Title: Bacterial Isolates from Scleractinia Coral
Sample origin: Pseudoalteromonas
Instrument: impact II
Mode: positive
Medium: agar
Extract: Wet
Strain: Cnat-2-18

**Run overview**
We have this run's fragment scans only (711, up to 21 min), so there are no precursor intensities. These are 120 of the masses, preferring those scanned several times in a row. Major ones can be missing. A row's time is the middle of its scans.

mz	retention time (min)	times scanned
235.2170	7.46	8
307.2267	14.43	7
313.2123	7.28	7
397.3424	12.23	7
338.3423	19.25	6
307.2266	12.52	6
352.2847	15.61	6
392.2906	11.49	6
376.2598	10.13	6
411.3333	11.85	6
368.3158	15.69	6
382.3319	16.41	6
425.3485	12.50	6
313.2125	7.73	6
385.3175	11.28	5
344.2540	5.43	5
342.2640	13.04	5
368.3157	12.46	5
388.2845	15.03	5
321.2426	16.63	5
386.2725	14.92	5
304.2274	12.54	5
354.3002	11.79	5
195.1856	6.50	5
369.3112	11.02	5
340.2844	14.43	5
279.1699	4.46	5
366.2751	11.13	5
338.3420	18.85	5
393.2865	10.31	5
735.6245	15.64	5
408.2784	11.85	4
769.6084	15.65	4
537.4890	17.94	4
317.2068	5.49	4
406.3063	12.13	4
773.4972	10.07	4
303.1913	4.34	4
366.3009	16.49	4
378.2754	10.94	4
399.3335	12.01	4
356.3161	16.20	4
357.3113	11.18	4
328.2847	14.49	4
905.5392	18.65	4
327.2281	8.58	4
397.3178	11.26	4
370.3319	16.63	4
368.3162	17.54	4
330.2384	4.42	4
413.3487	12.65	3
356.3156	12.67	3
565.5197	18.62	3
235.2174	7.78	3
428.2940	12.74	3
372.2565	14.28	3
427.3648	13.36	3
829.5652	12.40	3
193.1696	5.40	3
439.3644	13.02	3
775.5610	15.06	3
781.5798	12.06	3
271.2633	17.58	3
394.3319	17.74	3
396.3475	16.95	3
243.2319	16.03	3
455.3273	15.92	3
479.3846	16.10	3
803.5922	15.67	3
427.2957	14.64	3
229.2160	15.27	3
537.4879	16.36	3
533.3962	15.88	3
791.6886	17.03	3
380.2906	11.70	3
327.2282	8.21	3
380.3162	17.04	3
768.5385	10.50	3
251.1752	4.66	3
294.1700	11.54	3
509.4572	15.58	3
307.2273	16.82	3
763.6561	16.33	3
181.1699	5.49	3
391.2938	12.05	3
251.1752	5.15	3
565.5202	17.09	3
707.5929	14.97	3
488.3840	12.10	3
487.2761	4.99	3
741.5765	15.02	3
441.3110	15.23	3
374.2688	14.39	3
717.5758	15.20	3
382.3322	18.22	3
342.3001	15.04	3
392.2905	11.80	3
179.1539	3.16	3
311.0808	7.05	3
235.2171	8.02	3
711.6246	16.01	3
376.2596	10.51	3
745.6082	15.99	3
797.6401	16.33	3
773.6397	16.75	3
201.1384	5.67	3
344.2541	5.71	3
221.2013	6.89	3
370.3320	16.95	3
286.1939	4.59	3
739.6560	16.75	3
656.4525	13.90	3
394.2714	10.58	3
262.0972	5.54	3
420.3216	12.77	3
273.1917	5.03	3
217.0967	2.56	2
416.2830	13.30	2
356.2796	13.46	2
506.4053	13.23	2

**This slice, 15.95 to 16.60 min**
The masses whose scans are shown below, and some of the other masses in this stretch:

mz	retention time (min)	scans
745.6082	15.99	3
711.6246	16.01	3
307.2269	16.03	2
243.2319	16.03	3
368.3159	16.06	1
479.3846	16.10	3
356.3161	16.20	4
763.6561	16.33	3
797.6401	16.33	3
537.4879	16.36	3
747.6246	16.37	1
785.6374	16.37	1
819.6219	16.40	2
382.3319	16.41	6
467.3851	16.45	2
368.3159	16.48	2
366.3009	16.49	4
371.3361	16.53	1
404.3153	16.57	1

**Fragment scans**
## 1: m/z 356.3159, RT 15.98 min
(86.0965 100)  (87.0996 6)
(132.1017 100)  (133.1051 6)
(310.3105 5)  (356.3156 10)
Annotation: [M+H]+ of C21H41NO3; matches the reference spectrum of CCCCCCCCCCCCCCC(=O)NC(CC(C)C)C(=O)O. The spectrum does not place double bonds or branches.
Peaks:
86.0965 = C5H12N+
132.1017 = C6H14NO2+
356.3156 = C21H42NO3+ (precursor)

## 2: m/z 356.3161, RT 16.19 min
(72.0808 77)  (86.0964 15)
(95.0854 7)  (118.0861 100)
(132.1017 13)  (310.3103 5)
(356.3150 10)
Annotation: Likely formula C21H41NO3 ([M+H]+, ion C21H42NO3+). (p = 0.97).
Peaks:
72.0808 = C4H10N+
86.0964 = C5H12N+
95.0854 = C7H11+
118.0861 = C5H12NO2+
132.1017 = C6H14NO2+
310.3103 = C20H40NO+ loss of CH2O2
356.3150 = C21H42NO3+ (precursor)

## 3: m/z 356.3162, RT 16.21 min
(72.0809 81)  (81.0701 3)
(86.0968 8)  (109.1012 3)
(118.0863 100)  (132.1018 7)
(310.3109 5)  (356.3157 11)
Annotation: Likely formula C21H41NO3 ([M+H]+, ion C21H42NO3+). (p = 0.97).
Peaks:
72.0809 = C4H10N+
86.0968 = C5H12N+
118.0863 = C5H12NO2+
132.1018 = C6H14NO2+
310.3109 = C20H40NO+ loss of CH2O2
356.3157 = C21H42NO3+ (precursor)

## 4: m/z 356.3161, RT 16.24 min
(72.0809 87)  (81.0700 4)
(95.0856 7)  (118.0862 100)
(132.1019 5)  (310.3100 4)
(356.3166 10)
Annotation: Likely formula C21H41NO3 ([M+H]+, ion C21H42NO3+). (p = 0.99).
Peaks:
72.0809 = C4H10N+
95.0856 = C7H11+
118.0862 = C5H12NO2+
132.1019 = C6H14NO2+
310.3100 = C20H40NO+ loss of CH2O2
356.3166 = C21H42NO3+ (precursor)

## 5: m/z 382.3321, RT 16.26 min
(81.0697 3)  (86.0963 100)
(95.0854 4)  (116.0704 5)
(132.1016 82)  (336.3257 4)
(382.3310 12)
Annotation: The ion is C23H44NO3+. (p = 1.00).
Peaks:
86.0963 = C5H12N+
95.0854 = C7H11+
116.0704 = C5H10NO2+
132.1016 = C6H14NO2+
336.3257 = C22H42NO+ loss of CH2O2
382.3310 = C23H44NO3+ (precursor)

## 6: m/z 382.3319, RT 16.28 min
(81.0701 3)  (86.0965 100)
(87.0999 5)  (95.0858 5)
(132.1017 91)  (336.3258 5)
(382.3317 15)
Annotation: The ion is C23H44NO3+. (p = 1.00). Likely class: Carboxylic acids and derivatives.
Peaks:
86.0965 = C5H12N+
95.0858 = C7H11+
132.1017 = C6H14NO2+
336.3258 = C22H42NO+ loss of CH2O2
382.3317 = C23H44NO3+ (precursor)

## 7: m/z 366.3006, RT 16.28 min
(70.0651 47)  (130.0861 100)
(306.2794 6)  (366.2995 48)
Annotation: Likely formula C22H39NO3 ([M+H]+, ion C22H40NO3+). (p = 0.83).
Ranked candidates for C22H39NO3 [M+H]+:
CCCCCCC=CCCCCCCCC(=O)N1CCCC1C(=O)OC (in silico) 15%
not listed 85%
Peaks:
70.0651 = C4H8N+
130.0861 = C6H12NO2+
306.2794 = C20H36NO+ loss of C2H4O2
366.2995 = C22H40NO3+ (precursor)

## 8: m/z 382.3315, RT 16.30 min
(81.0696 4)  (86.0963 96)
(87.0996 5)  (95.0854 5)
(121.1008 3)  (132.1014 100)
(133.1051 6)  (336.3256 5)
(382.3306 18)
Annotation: The ion is C23H44NO3+. (p = 1.00).
Peaks:
81.0696 = C6H9+
86.0963 = C5H12N+
95.0854 = C7H11+
132.1014 = C6H14NO2+
336.3256 = C22H42NO+ loss of CH2O2
382.3306 = C23H44NO3+ (precursor)

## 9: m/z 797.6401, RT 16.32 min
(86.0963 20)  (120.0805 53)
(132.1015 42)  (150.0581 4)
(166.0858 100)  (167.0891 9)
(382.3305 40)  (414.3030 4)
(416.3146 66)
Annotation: Small ions: 120.0805 C8H10N+, 86.0963 C5H12N+.

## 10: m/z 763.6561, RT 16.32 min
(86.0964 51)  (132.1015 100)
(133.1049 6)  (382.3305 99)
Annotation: The ion is C46H87N2O6+. (p = 0.99).
Peaks:
86.0964 = C5H12N+
132.1015 = C6H14NO2+
382.3305 = C23H44NO3+

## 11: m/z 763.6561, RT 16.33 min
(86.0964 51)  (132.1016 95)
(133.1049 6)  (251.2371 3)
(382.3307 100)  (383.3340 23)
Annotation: The ion is C46H87N2O6+. (p = 0.99). Likely class: Carboxylic acids and derivatives.
Peaks:
86.0964 = C5H12N+
132.1016 = C6H14NO2+
382.3307 = C23H44NO3+

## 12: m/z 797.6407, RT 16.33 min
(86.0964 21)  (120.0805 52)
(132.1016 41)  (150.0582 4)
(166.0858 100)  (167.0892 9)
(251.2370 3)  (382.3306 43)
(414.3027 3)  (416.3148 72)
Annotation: Small ions: 132.1016 C6H14NO2+, 120.0805 C8H10N+, 86.0964 C5H12N+.

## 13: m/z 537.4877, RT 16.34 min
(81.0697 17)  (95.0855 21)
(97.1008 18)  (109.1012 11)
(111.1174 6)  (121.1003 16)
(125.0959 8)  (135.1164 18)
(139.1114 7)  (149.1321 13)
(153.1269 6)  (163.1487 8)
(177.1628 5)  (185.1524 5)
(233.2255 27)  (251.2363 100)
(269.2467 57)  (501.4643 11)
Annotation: The ion is C34H65O4+. (p = 1.00).
Peaks:
81.0697 = C6H9+
95.0855 = C7H11+
97.1008 = C7H13+
109.1012 = C8H13+
111.1174 = C8H15+
121.1003 = C9H13+
125.0959 = C8H13O+
135.1164 = C10H15+
139.1114 = C9H15O+
149.1321 = C11H17+
153.1269 = C10H17O+
163.1487 = C12H19+
177.1628 = C13H21+
233.2255 = C17H29+
251.2363 = C17H31O+
269.2467 = C17H33O2+
501.4643 = C34H61O2+ loss of 2 H2O

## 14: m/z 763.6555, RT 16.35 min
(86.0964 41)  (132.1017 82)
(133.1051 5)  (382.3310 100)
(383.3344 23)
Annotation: The ion is C46H87N2O6+. (p = 0.99).
Peaks:
86.0964 = C5H12N+
132.1017 = C6H14NO2+
382.3310 = C23H44NO3+

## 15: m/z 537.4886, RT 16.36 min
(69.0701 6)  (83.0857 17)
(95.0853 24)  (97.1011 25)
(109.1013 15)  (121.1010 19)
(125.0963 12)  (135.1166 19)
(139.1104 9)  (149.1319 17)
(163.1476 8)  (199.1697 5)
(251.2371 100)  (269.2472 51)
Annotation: The ion is C34H65O4+. (p = 1.00). Likely class: Fatty Acyls.
Peaks:
69.0701 = C5H9+
83.0857 = C6H11+
95.0853 = C7H11+
97.1011 = C7H13+
109.1013 = C8H13+
121.1010 = C9H13+
125.0963 = C8H13O+
135.1166 = C10H15+
149.1319 = C11H17+
163.1476 = C12H19+
199.1697 = C12H23O2+
251.2371 = C17H31O+
269.2472 = C17H33O2+

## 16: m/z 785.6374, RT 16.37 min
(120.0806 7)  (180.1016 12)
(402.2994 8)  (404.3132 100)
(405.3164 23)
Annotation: The ion is C46H86N2NaO6+. Another ion of the same compound would help confirm this. (p = 0.97).
Peaks:
120.0806 = C8H10N+
180.1016 = C10H14NO2+
404.3132 = C23H43NNaO3+

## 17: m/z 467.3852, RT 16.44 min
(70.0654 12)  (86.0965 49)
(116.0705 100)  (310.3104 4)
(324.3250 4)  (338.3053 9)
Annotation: Likely formula C27H50N2O4 ([M+H]+, ion C27H51N2O4+). (p = 0.99). Likely class: Carboxylic acids and derivatives.
Peaks:
70.0654 = C4H8N+
86.0965 = C5H12N+
116.0705 = C5H10NO2+
310.3104 = C20H40NO+
338.3053 = C21H40NO2+

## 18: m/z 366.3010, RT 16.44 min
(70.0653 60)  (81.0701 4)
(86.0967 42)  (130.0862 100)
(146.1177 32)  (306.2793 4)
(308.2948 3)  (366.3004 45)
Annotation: Likely formula C22H39NO3 ([M+H]+, ion C22H40NO3+). (p = 0.81).
Ranked candidates for C22H39NO3 [M+H]+:
CCCCCCC=CCCCCCCCC(=O)N1CCCC1C(=O)OC (in silico) 15%
not listed 85%
Peaks:
70.0653 = C4H8N+
86.0967 = C5H12N+
130.0862 = C6H12NO2+
146.1177 = C7H16NO2+
366.3004 = C22H40NO3+ (precursor)

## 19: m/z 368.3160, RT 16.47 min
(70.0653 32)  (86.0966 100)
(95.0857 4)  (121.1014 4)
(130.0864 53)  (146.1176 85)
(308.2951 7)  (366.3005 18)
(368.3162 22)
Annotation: The ion is C22H42NO3+. (p = 1.00).
Peaks:
70.0653 = C4H8N+
86.0966 = C5H12N+
121.1014 = C9H13+
130.0864 = C6H12NO2+
146.1176 = C7H16NO2+
308.2951 = C20H38NO+ loss of C2H4O2
368.3162 = C22H42NO3+ (precursor)

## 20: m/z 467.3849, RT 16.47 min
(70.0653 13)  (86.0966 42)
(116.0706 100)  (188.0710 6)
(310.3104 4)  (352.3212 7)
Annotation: Likely formula C27H50N2O4 ([M+H]+, ion C27H51N2O4+). (p = 0.99).
Peaks:
70.0653 = C4H8N+
86.0966 = C5H12N+
116.0706 = C5H10NO2+
188.0710 = C11H10NO2+
310.3104 = C20H40NO+
352.3212 = C22H42NO2+

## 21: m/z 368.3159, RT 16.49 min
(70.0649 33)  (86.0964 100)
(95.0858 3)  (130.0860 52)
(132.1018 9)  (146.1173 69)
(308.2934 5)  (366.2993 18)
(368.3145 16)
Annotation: The ion is C22H42NO3+. (p = 1.00).
Peaks:
70.0649 = C4H8N+
86.0964 = C5H12N+
130.0860 = C6H12NO2+
132.1018 = C6H14NO2+
146.1173 = C7H16NO2+
308.2934 = C20H38NO+ loss of C2H4O2
368.3145 = C22H42NO3+ (precursor)

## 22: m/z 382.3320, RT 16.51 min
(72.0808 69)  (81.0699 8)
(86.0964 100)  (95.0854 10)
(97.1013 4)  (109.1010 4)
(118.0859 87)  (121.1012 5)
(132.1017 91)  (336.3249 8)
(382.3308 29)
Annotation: A weak lead: FA 17:1 amide of leucine, C23H43NO3, [M+H]+. (p = 0.59).
Peaks:
72.0808 = C4H10N+
81.0699 = C6H9+
86.0964 = C5H12N+
95.0854 = C7H11+
97.1013 = C7H13+
118.0859 = C5H12NO2+
121.1012 = C9H13+
132.1017 = C6H14NO2+
336.3249 = C22H42NO+ loss of CH2O2
382.3308 = C23H44NO3+ (precursor)

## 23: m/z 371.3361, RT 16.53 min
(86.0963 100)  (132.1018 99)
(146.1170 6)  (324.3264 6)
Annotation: Tentative composition C22H44NO3+. What was isolated is the M+1 isotope of that ion. (p = 0.71)

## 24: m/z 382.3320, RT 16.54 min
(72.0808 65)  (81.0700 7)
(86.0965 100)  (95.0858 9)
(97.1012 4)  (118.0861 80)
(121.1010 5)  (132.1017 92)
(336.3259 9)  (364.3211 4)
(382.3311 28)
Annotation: A weak lead: FA 17:1 amide of leucine, C23H43NO3, [M+H]+. (p = 0.59).
Peaks:
72.0808 = C4H10N+
81.0700 = C6H9+
86.0965 = C5H12N+
95.0858 = C7H11+
97.1012 = C7H13+
118.0861 = C5H12NO2+
121.1010 = C9H13+
132.1017 = C6H14NO2+
336.3259 = C22H42NO+ loss of CH2O2
364.3211 = C23H42NO2+ loss of H2O
382.3311 = C23H44NO3+ (precursor)

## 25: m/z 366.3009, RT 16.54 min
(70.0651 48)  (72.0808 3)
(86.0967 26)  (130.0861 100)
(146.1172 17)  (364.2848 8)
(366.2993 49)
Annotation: Likely formula C22H39NO3 ([M+H]+, ion C22H40NO3+). (p = 0.82).
Ranked candidates for C22H39NO3 [M+H]+:
CCCCCCC=CCCCCCCCC(=O)N1CCCC1C(=O)OC (in silico) 15%
not listed 85%
Peaks:
70.0651 = C4H8N+
86.0967 = C5H12N+
130.0861 = C6H12NO2+
146.1172 = C7H16NO2+
366.2993 = C22H40NO3+ (precursor)

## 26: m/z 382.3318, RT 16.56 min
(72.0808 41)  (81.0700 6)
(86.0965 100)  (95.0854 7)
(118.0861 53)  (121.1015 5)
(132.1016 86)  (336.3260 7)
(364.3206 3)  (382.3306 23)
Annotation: A weak lead: FA 17:1 amide of leucine, C23H43NO3, [M+H]+. (p = 0.59).
Peaks:
72.0808 = C4H10N+
81.0700 = C6H9+
86.0965 = C5H12N+
95.0854 = C7H11+
118.0861 = C5H12NO2+
121.1015 = C9H13+
132.1016 = C6H14NO2+
336.3260 = C22H42NO+ loss of CH2O2
382.3306 = C23H44NO3+ (precursor)

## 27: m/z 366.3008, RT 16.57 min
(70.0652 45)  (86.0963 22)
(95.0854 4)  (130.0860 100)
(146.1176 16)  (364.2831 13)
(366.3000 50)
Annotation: Likely formula C22H39NO3 ([M+H]+, ion C22H40NO3+). (p = 0.82).
Ranked candidates for C22H39NO3 [M+H]+:
CCCCCCC=CCCCCCCCC(=O)N1CCCC1C(=O)OC (in silico) 15%
not listed 85%
Peaks:
70.0652 = C4H8N+
86.0963 = C5H12N+
130.0860 = C6H12NO2+
146.1176 = C7H16NO2+
366.3000 = C22H40NO3+ (precursor)

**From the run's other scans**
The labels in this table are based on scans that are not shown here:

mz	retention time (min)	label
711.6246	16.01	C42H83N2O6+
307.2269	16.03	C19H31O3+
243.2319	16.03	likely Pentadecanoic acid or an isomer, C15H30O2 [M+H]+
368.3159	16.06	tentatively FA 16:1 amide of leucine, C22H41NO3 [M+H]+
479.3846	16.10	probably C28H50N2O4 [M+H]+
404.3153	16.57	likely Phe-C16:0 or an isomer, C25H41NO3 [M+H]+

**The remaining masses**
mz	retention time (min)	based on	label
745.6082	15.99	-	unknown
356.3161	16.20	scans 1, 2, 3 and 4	putatively CCCCCCCCCCCCCCC(=O)NC(CC(C)C)C(=O)O or an isomer, C21H41NO3 [M+H]+
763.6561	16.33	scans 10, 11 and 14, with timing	probably [2M+H]+ of the molecule that gives 382.3319 (tentatively FA 17:1 amide of leucine)
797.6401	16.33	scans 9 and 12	unknown
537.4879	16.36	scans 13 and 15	C34H65O4+
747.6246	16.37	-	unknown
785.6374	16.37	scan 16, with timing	probably [2M+Na]+ of the molecule that gives 382.3319 (tentatively FA 17:1 amide of leucine)
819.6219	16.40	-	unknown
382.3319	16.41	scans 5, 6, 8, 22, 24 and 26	tentatively FA 17:1 amide of leucine, C23H43NO3 [M+H]+
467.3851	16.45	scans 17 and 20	probably C27H50N2O4 [M+H]+
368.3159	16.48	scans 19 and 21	C22H42NO3+
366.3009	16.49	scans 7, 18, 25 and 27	probably C22H39NO3 [M+H]+
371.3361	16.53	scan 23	perhaps an isotope peak of C22H44NO3+

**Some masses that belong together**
- At 16.41 min, 3 masses probably come from one molecule, tentatively FA 17:1 amide of leucine (C23H43NO3): 382.3319 [M+H]+, 763.6561 [2M+H]+ and 785.6374 [2M+Na]+.